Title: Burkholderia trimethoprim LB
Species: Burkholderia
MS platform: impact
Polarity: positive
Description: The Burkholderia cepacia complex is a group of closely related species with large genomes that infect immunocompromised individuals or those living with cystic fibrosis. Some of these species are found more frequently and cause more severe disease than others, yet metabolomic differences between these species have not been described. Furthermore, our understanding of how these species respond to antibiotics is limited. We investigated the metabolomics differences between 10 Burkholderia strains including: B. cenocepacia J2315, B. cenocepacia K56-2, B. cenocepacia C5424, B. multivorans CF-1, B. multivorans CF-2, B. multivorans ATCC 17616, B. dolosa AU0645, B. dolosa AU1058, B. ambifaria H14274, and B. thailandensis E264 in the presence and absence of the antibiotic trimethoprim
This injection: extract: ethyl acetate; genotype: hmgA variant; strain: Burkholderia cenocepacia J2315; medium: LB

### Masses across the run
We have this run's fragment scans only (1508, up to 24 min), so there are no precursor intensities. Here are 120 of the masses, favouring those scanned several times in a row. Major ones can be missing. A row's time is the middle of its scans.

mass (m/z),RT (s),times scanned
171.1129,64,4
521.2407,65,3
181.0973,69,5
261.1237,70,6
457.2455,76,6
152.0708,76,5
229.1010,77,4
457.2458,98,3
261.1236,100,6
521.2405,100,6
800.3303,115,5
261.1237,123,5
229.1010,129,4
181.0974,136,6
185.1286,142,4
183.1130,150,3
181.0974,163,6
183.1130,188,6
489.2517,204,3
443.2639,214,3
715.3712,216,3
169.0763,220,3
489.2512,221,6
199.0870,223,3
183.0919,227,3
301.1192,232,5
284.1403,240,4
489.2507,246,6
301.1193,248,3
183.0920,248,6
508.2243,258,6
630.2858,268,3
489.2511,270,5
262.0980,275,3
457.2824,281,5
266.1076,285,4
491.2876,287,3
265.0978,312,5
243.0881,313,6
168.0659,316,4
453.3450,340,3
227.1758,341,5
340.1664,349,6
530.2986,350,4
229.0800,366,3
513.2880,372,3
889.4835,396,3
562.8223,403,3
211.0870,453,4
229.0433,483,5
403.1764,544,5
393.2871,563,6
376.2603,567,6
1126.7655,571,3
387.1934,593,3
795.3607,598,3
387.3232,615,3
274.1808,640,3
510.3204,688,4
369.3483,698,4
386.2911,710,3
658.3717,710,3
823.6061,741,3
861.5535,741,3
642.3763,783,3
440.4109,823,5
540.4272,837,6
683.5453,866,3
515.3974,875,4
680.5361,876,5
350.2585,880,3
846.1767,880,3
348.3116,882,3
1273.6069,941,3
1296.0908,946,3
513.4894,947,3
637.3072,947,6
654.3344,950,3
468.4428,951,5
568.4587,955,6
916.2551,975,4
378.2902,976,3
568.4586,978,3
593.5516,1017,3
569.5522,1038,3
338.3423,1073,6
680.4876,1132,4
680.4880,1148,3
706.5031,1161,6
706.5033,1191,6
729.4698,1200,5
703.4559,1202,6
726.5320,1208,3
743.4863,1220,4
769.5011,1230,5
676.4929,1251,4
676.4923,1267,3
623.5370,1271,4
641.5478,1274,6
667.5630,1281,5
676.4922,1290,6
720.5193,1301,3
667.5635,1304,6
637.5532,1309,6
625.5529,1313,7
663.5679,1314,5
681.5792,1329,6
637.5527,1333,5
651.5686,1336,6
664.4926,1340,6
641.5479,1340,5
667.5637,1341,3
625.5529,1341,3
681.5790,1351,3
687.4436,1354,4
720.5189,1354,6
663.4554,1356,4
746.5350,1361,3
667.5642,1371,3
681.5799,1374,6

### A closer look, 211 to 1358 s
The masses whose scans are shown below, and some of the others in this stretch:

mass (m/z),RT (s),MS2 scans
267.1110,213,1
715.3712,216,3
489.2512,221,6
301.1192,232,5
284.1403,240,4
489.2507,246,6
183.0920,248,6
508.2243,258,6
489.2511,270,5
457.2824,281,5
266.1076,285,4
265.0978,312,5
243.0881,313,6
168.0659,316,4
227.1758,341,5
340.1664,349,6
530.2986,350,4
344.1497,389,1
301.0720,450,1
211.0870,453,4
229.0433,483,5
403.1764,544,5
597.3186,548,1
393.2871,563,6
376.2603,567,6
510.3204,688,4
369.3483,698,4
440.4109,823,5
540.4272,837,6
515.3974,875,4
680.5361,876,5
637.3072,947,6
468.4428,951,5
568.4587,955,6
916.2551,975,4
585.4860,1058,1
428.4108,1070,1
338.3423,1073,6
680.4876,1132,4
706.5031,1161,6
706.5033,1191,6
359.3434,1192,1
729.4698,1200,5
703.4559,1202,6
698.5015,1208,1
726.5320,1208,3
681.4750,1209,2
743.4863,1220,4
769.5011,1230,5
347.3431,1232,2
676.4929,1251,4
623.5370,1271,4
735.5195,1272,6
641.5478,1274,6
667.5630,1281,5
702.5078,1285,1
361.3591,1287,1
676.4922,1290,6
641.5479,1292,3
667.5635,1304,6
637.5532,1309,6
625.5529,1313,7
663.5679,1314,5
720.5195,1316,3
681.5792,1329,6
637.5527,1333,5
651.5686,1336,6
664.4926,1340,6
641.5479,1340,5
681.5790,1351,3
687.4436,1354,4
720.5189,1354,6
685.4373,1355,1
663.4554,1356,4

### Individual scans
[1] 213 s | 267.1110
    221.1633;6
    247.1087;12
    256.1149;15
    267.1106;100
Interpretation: Ion formula probably C11H20KN2O3+. This ion alone may not settle the call.

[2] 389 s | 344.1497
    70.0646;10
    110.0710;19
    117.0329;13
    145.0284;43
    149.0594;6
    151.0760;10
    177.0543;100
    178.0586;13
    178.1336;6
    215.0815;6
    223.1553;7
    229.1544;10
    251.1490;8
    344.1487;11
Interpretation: [M+H]+ of C19H21NO5, probably n-feruloyl-3-methoxytyramine, COc1cc(C=CC(=O)NCCc2ccc(O)c(OC)c2)ccc1O. Likely class: Cinnamic acids and derivatives.
Fragment ions:
70.0646 = C4H8N+
117.0329 = C8H5O+
145.0284 = C9H5O2+ (C10H17NO3 lost)
149.0594 = C9H9O2+ (C10H13NO3 lost)
151.0760 = C9H11O2+ (C10H11NO3 lost)
177.0543 = C10H9O3+ feruloyl acylium
344.1487 = C19H22NO5+ (precursor)
Possible structures for C19H21NO5 [M+H]+ (probability):
n-feruloyl-3-methoxytyramine, COc1cc(C=CC(=O)NCCc2ccc(O)c(OC)c2)ccc1O (89%)
other (11%)

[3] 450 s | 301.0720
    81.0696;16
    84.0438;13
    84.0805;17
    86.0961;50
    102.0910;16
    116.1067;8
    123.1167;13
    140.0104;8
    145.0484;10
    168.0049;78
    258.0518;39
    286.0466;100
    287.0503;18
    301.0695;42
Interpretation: Fragments with one fitting formula: 123.1167 C9H15+, 86.0961 C5H12N+, 84.0805 C5H10N+, 84.0438 C4H6NO+, 81.0696 C6H9+.

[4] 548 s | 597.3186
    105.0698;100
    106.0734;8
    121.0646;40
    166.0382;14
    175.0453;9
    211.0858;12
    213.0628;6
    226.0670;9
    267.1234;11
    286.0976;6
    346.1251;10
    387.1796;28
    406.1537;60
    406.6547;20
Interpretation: Fragments with one fitting formula: 121.0646 C8H9O+, 105.0698 C8H9+.

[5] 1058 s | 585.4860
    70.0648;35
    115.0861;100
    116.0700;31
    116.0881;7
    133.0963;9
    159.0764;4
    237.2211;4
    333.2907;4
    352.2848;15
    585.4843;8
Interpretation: Ion formula probably C33H65N2O6+. Likely class: Carboxylic acids and derivatives.
Fragment ions:
70.0648 = C4H8N+
115.0861 = C5H11N2O+
116.0700 = C5H10NO2+
133.0963 = C5H13N2O2+
159.0764 = C6H11N2O3+
237.2211 = C16H29O+
352.2848 = C21H38NO3+
585.4843 = C33H65N2O6+ (precursor)

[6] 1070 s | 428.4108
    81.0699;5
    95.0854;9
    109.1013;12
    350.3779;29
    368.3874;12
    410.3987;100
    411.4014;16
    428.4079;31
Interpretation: Probably Cer 26:0;O2, C26H53NO3, as [M+H]+.
Fragment ions:
81.0699 = C6H9+
95.0854 = C7H11+
109.1013 = C8H13+
350.3779 = C24H48N+ (C2H6O3 lost)
368.3874 = C24H50NO+ (C2H4O2 lost)
410.3987 = C26H52NO2+ (H2O lost)
428.4079 = C26H54NO3+ (precursor)

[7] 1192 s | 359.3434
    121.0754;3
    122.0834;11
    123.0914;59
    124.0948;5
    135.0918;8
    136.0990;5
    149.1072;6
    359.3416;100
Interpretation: Candidate ion formulas, none certain: C24H43N2+ 0.72. Assuming C24H43N2+: peaks explained: 149.1072 C9H13N2+, 135.0918 C8H11N2+, 123.0914 C7H11N2+, 121.0754 C7H9N2+.

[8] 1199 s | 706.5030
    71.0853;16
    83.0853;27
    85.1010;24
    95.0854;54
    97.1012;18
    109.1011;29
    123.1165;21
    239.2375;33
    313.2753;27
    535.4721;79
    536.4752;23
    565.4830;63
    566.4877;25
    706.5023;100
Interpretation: Tentatively CCCCCCCCCCCCCCCC(=O)NCCOP(=O)(O)OCC(COC(=O)CCCCC)OC(=O)CCCCCCCCC or a related isomer (C37H72NO9P, [M+H]+). Likely class: Glycerophospholipids.
Fragment ions:
71.0853 = C5H11+
83.0853 = C6H11+
85.1010 = C6H13+
95.0854 = C7H11+
97.1012 = C7H13+
109.1011 = C8H13+
123.1165 = C9H15+
239.2375 = C16H31O+
313.2753 = C22H35N+•
535.4721 = C34H63O4+ (C3H10NO5P lost)
565.4830 = C35H65O5+ (C2H8NO4P lost)
706.5023 = C37H73NO9P+ (precursor)

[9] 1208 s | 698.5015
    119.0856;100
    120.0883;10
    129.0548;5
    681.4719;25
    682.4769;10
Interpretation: Likely formula C42H64O7 ([M+NH4]+, ion C42H68NO7+).
Fragment ions:
119.0856 = C9H11+
129.0548 = C6H9O3+
681.4719 = C42H65O7+ (NH3 lost)
Possible structures for C42H64O7 [M+NH4]+ (probability):
CCCCCCCCCCCCCCCCCC(=O)OCC(O)C1OC(c2ccc(C)c(C)c2)OC2COC(c3ccc(C)c(C)c3)OC21 (33%)
other (67%)

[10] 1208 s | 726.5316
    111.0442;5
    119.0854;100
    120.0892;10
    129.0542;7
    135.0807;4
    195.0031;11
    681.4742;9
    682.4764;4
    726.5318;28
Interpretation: Fragments with one fitting formula: 129.0542 C6H9O3+, 119.0854 C9H11+, 111.0442 C6H7O2+.

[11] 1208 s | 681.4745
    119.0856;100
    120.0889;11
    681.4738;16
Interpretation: Comes out with scan 9, and the two masses fit one molecule, C42H64O7, as [M+NH4]+ there and [M+H]+ here. The ion is then C42H65O7+.
Fragment ions:
119.0856 = C9H11+
681.4738 = C42H65O7+ (precursor)

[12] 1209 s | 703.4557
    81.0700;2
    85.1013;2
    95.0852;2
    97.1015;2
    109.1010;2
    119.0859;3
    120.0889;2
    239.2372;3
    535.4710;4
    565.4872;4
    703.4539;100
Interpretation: Ion formula probably C42H64NaO7+. This scan alone may not settle the call.
Fragment ions:
81.0700 = C6H9+
85.1013 = C6H13+
95.0852 = C7H11+
97.1015 = C7H13+
109.1010 = C8H13+
119.0859 = C9H11+
239.2372 = C16H31O+
703.4539 = C42H64NaO7+ (precursor)

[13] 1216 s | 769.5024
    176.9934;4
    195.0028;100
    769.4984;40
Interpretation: Likely formula C40H75O10P ([M+Na]+, ion C40H75NaO10P+). Likely class: Glycerophospholipids. This scan alone may not settle the call.
Fragment ions:
195.0028 = C3H9NaO6P+
769.4984 = C40H75NaO10P+ (precursor)

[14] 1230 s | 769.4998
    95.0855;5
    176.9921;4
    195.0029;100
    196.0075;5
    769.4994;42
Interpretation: Likely formula C40H75O10P ([M+Na]+, ion C40H75NaO10P+). Likely class: Glycerophospholipids.
Fragment ions:
95.0855 = C7H11+
176.9921 = C3H7NaO5P+
195.0029 = C3H9NaO6P+
769.4994 = C40H75NaO10P+ (precursor)

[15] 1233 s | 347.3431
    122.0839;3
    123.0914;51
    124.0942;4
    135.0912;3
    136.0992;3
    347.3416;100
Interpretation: Likely 1-hexadecyl-N,N-dimethylpyridin-1-ium-4-amine, CCCCCCCCCCCCCCCC[n+]1ccc(N(C)C)cc1 or a close isomer (C23H43N2, [M]+).
Fragment ions:
123.0914 = C7H11N2+
135.0912 = C8H11N2+
347.3416 = C23H43N2+ (precursor)

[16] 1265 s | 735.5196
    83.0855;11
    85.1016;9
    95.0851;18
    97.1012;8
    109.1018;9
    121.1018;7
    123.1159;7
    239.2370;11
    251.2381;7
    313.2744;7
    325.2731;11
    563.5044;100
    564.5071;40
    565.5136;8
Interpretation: Ion formula C39H76O10P+; adduct and structure open.

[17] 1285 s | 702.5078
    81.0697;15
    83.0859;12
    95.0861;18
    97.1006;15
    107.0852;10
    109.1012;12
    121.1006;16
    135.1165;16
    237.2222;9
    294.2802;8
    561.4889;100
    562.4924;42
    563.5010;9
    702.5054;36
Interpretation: [M+H]+ of PE 33:2, C38H72NO8P (rule-based lipid annotation).
Fragment ions:
81.0697 = C6H9+
83.0859 = C6H11+
95.0861 = C7H11+
97.1006 = C7H13+
107.0852 = C8H11+
109.1012 = C8H13+
121.1006 = C9H13+
135.1165 = C10H15+
563.5010 = C36H67O4+ (C2H6NO4P lost)
702.5054 = C38H73NO8P+ (precursor)

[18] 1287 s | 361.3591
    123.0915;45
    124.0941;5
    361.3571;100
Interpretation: Likely formula C24H45N2 ([M]+, ion C24H45N2+).
Fragment ions:
123.0915 = C7H11N2+
361.3571 = C24H45N2+ (precursor)
Possible structures for C24H45N2 [M]+ (probability):
CCCCCCCCCCCCCCCCC[n+]1ccc(N(C)C)cc1 (in silico) (20%)
other (80%)

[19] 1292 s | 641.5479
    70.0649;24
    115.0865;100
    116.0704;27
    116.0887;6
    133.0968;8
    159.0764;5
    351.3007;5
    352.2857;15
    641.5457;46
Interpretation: Likely formula C37H72N2O6 ([M+H]+, ion C37H73N2O6+). Likely class: Carboxylic acids and derivatives.
Fragment ions:
70.0649 = C4H8N+
115.0865 = C5H11N2O+
116.0704 = C5H10NO2+
133.0968 = C5H13N2O2+
159.0764 = C6H11N2O3+
351.3007 = C21H39N2O2+
352.2857 = C24H36N2+•
641.5457 = C37H73N2O6+ (precursor)

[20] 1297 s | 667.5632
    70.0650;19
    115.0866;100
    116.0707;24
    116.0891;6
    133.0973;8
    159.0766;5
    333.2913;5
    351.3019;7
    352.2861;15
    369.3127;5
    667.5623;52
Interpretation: Likely formula C39H74N2O6 ([M+H]+, ion C39H75N2O6+). Likely class: Carboxylic acids and derivatives.
Fragment ions:
70.0650 = C4H8N+
115.0866 = C5H11N2O+
116.0707 = C5H10NO2+
133.0973 = C5H13N2O2+
159.0766 = C6H11N2O3+
352.2861 = C24H36N2+•
667.5623 = C39H75N2O6+ (precursor)
Possible structures for C39H74N2O6 [M+H]+ (probability):
CCCCCCC=CCCCCCCCC(O)CC(=O)OC(CCCCCCCCCCCCC)CC(=O)NC(CCCN)C(=O)O (in silico) (11%)
other (89%)

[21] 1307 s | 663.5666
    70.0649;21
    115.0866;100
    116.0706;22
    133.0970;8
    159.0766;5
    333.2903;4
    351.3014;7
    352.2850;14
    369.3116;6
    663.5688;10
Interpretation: Likely formula C40H74N2O5 ([M+H]+, ion C40H75N2O5+).
Fragment ions:
70.0649 = C4H8N+
115.0866 = C5H11N2O+
116.0706 = C5H10NO2+
133.0970 = C5H13N2O2+
159.0766 = C6H11N2O3+
333.2903 = C21H37N2O+
352.2850 = C21H38NO3+
369.3116 = C21H41N2O3+
663.5688 = C40H75N2O5+ (precursor)
Possible structures for C40H74N2O5 [M+H]+ (probability):
CCCCCCCC=CCCCCCCCC(=O)OC(C=CCCCCCCCC)CCCCCCC(=O)NC(CCCN)C(=O)O (8%)
CCCCCC=CCC=CCCCCCCCC(=O)OC(CCCCCCCC)CCCCCCCC(=O)NC(CCCN)C(=O)O (4%)
CCCCCC=CCC=CCCCCCCCCCCCC(=O)OC(CCCCCC)CCCCCC(=O)NC(CCCN)C(=O)O (3%)
other (85%)

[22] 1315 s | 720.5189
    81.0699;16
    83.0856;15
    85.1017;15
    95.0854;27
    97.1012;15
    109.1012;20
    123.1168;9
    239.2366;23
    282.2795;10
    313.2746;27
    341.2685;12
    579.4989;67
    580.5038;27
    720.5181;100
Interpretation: Ion formula probably C38H75NO9P+.
Fragment ions:
81.0699 = C6H9+
83.0856 = C6H11+
85.1017 = C6H13+
95.0854 = C7H11+
97.1012 = C7H13+
109.1012 = C8H13+
123.1168 = C9H15+
239.2366 = C16H31O+
282.2795 = C18H36NO+
341.2685 = C20H37O4+
579.4989 = C36H67O5+ (C2H8NO4P lost)
720.5181 = C38H75NO9P+ (precursor)

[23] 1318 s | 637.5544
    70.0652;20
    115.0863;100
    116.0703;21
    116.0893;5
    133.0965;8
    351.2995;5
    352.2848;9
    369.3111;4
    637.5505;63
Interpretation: Likely formula C38H72N2O5 ([M+H]+, ion C38H73N2O5+). Likely class: Carboxylic acids and derivatives.
Fragment ions:
70.0652 = C4H8N+
115.0863 = C5H11N2O+
116.0703 = C5H10NO2+
133.0965 = C5H13N2O2+
351.2995 = C21H39N2O2+
352.2848 = C21H38NO3+
369.3111 = C21H41N2O3+
637.5505 = C38H73N2O5+ (precursor)
Possible structures for C38H72N2O5 [M+H]+ (probability):
CCCCCCCCC=CCCCCCCCC(=O)OC(CCCCCCC)CCCCCCC(=O)NC(CCCN)C(=O)O (12%)
CCCCCCC=CCCCCCCCC(=O)OC(CCCCCCCC)CCCCCCCC(=O)NC(CCCN)C(=O)O (4%)
CCCCCCCCC=CCCCCCCCC(=O)OC(CCCCCCCCCCCC)CC(=O)NC(CCCN)C(=O)O (in silico) (4%)
CCCCCCCCC=CCCCCCCCCCC(=O)OC(CCCCCC)CCCCCC(=O)NC(CCCN)C(=O)O (3%)
other (77%)

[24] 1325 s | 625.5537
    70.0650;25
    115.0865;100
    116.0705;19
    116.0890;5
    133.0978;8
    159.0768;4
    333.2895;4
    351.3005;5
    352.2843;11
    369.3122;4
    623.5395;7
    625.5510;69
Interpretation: Tentatively CCCCCCCCCCCCCCCC(=O)OC(CCCCCCCCCCCCC)CC(=O)NC(CCCN)C(=O)O or a related isomer (C37H72N2O5, [M+H]+). Likely class: Carboxylic acids and derivatives.
Fragment ions:
70.0650 = C4H8N+
115.0865 = C5H11N2O+
116.0705 = C5H10NO2+
133.0978 = C5H13N2O2+
159.0768 = C6H11N2O3+
333.2895 = C21H37N2O+
351.3005 = C21H39N2O2+
352.2843 = C21H38NO3+
625.5510 = C37H73N2O5+ (precursor)
Possible structures for C37H72N2O5 [M+H]+ (probability):
CCCCCCCCCCCCCCCC(=O)OC(CCCCCCCCCCCCC)CC(=O)NC(CCCN)C(=O)O (42%)
CCCCCCCCCCCCCCCC(=O)OC(CCCCCCCC)CCCCCCC(=O)NC(CCCN)C(=O)O (4%)
other (54%)

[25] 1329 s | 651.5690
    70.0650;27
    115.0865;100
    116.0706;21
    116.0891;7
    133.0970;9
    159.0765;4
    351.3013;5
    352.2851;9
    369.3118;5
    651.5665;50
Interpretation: Tentatively CCCCCCCCC=CCCCCCCCCCCCC(=O)OC(CCCCC)CCCCCC(=O)NC(CCCN)C(=O)O or a related isomer (C39H74N2O5, [M+H]+).
Fragment ions:
70.0650 = C4H8N+
115.0865 = C5H11N2O+
116.0706 = C5H10NO2+
133.0970 = C5H13N2O2+
159.0765 = C6H11N2O3+
352.2851 = C21H38NO3+
651.5665 = C39H75N2O5+ (precursor)

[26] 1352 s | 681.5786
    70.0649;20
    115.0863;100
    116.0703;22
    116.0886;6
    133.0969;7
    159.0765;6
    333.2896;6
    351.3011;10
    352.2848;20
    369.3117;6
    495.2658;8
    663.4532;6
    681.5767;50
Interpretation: Tentatively CCCCCCCCCCCCCC(CC(=O)NC(CCCN)C(=O)O)OC(=O)CC(O)CCCCCCCC1CC1CCCCCC or a related isomer (C40H76N2O6, [M+H]+). Likely class: Carboxylic acids and derivatives.
Fragment ions:
70.0649 = C4H8N+
115.0863 = C5H11N2O+
116.0703 = C5H10NO2+
133.0969 = C5H13N2O2+
159.0765 = C6H11N2O3+
333.2896 = C21H37N2O+
351.3011 = C21H39N2O2+
352.2848 = C21H38NO3+
369.3117 = C21H41N2O3+
681.5767 = C40H77N2O6+ (precursor)

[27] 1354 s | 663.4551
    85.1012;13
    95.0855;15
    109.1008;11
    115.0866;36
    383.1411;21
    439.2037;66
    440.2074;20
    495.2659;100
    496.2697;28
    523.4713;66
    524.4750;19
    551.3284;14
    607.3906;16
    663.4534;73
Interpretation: Likely formula C42H63O4P ([M+H]+, ion C42H64O4P+). Likely class: Organic phosphoric acids and derivatives.
Fragment ions:
85.1012 = C6H13+
95.0855 = C7H11+
109.1008 = C8H13+
383.1411 = C22H24O4P+
439.2037 = C26H32O4P+
495.2659 = C30H40O4P+ (C12H24 lost)
551.3284 = C34H48O4P+ (C8H16 lost)
607.3906 = C38H56O4P+ (C4H8 lost)
663.4534 = C42H64O4P+ (precursor)
Possible structures for C42H63O4P [M+H]+ (probability):
Tris(2,4-di-tert-butylphenyl)phosphate, CC(C)(C)c1ccc(OP(=O)(Oc2ccc(C(C)(C)C)cc2C(C)(C)C)Oc2ccc(C(C)(C)C)cc2C(C)(C)C)c(C(C)(C)C)c1 (21%)
bis(2,3-ditert-butylphenyl) (4-octylphenyl) phosphate, CCCCCCCCc1ccc(OP(=O)(Oc2cccc(C(C)(C)C)c2C(C)(C)C)Oc2cccc(C(C)(C)C)c2C(C)(C)C)cc1 (4%)
other (75%)

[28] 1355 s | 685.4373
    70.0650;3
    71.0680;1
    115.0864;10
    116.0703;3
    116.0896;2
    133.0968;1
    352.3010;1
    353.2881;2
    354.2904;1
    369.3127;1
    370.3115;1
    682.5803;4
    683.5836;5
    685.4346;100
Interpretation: Appears at about the same time as scan 27, and together they fit one molecule, C42H63O4P, as [M+H]+ there and [M+Na]+ here. Going by this scan only: Fragments with one fitting formula: 133.0968 C5H13N2O2+, 116.0703 C5H10NO2+, 115.0864 C5H11N2O+, 70.0650 C4H8N+.

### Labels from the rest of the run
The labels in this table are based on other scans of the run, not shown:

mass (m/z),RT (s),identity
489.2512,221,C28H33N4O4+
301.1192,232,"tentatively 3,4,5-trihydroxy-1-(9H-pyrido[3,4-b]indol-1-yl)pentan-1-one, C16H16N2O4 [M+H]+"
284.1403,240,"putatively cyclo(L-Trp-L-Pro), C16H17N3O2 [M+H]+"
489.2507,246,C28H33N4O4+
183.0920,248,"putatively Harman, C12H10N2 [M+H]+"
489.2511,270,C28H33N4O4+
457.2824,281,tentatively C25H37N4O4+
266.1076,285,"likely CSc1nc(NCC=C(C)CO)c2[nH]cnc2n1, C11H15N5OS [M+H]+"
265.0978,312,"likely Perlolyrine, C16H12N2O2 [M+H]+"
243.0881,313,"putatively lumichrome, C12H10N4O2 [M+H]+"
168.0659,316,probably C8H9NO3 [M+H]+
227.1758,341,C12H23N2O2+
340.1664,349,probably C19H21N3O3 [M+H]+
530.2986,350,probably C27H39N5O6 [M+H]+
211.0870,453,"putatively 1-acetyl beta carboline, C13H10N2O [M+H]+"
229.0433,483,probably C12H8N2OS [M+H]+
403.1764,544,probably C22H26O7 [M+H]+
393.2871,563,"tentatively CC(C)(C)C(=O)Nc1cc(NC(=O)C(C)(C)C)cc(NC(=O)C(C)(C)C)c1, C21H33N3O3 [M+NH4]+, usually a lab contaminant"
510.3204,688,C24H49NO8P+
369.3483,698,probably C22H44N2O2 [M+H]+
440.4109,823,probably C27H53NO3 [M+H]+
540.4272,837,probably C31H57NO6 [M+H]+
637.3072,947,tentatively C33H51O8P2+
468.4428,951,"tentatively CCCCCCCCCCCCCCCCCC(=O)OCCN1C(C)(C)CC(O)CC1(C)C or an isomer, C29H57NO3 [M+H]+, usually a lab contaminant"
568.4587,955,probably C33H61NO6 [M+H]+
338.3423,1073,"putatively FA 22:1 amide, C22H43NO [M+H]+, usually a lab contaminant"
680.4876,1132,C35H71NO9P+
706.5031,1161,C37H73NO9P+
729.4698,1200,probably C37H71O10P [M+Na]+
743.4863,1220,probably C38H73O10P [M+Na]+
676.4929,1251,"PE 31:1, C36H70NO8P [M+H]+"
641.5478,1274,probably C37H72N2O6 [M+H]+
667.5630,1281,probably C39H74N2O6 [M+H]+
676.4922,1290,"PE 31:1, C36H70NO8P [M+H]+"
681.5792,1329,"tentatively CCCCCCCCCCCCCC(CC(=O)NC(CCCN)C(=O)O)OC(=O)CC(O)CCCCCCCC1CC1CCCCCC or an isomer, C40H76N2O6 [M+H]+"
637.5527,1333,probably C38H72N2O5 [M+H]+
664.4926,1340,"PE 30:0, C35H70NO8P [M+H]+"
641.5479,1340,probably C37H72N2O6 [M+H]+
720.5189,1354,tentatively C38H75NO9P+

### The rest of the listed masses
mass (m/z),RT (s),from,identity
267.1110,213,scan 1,tentatively C11H20KN2O3+
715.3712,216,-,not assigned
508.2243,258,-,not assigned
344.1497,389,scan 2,"likely n-feruloyl-3-methoxytyramine, C19H21NO5 [M+H]+"
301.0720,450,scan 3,not assigned
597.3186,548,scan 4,not assigned
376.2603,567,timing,"probably [M+H]+ of the molecule that gives 393.2871 (C21H33N3O3), usually a lab contaminant"
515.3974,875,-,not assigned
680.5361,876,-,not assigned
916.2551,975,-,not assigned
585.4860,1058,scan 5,tentatively C33H65N2O6+
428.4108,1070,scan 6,"likely Cer 26:0;O2, C26H53NO3 [M+H]+"
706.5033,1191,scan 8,"tentatively CCCCCCCCCCCCCCCC(=O)NCCOP(=O)(O)OCC(COC(=O)CCCCC)OC(=O)CCCCCCCCC or an isomer, C37H72NO9P [M+H]+"
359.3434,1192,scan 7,not assigned
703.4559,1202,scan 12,tentatively C42H64NaO7+
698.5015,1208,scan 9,probably C42H64O7 [M+NH4]+
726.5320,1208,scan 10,not assigned
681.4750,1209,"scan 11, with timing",probably [M+H]+ of the molecule that gives 698.5015 (C42H64O7)
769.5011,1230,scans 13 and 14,probably C40H75O10P [M+Na]+
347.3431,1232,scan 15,"likely 1-hexadecyl-N,N-dimethylpyridin-1-ium-4-amine or an isomer, C23H43N2 [M]+"
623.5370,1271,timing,probably [M+H-H2O]+ of the molecule that gives 641.5478 (C37H72N2O6)
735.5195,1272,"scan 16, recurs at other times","probably C39H76O10P+ (perhaps background, or a peak's tail)"
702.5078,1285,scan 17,"PE 33:2, C38H72NO8P [M+H]+"
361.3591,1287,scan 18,probably C24H45N2 [M]+
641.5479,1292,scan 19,probably C37H72N2O6 [M+H]+
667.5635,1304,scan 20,probably C39H74N2O6 [M+H]+
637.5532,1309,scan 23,probably C38H72N2O5 [M+H]+
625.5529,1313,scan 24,"tentatively CCCCCCCCCCCCCCCC(=O)OC(CCCCCCCCCCCCC)CC(=O)NC(CCCN)C(=O)O or an isomer, C37H72N2O5 [M+H]+"
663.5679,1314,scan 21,probably C40H74N2O5 [M+H]+
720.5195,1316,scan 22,tentatively C38H75NO9P+
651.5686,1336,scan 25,"tentatively CCCCCCCCC=CCCCCCCCCCCCC(=O)OC(CCCCC)CCCCCC(=O)NC(CCCN)C(=O)O or an isomer, C39H74N2O5 [M+H]+"
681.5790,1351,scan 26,"tentatively CCCCCCCCCCCCCC(CC(=O)NC(CCCN)C(=O)O)OC(=O)CC(O)CCCCCCCC1CC1CCCCCC or an isomer, C40H76N2O6 [M+H]+"
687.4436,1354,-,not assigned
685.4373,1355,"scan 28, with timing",probably [M+Na]+ of the molecule that gives 663.4554 (C42H63O4P)
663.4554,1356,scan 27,probably C42H63O4P [M+H]+

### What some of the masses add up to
- At 563 s, 2 masses probably come from one molecule, tentatively CC(C)(C)C(=O)Nc1cc(NC(=O)C(C)(C)C)cc(NC(=O)C(C)(C)C)c1 (C21H33N3O3), usually a lab contaminant: 393.2871 [M+NH4]+ and 376.2603 [M+H]+.
- At 1208 s, 2 masses probably come from one molecule, C42H64O7: 698.5015 [M+NH4]+ and 681.4750 [M+H]+.
- At 1274 s, 2 masses probably come from one molecule, C37H72N2O6: 641.5478 [M+H]+ and 623.5370 [M+H-H2O]+.
- At 1356 s, 2 masses probably come from one molecule, C42H63O4P: 663.4554 [M+H]+ and 685.4373 [M+Na]+.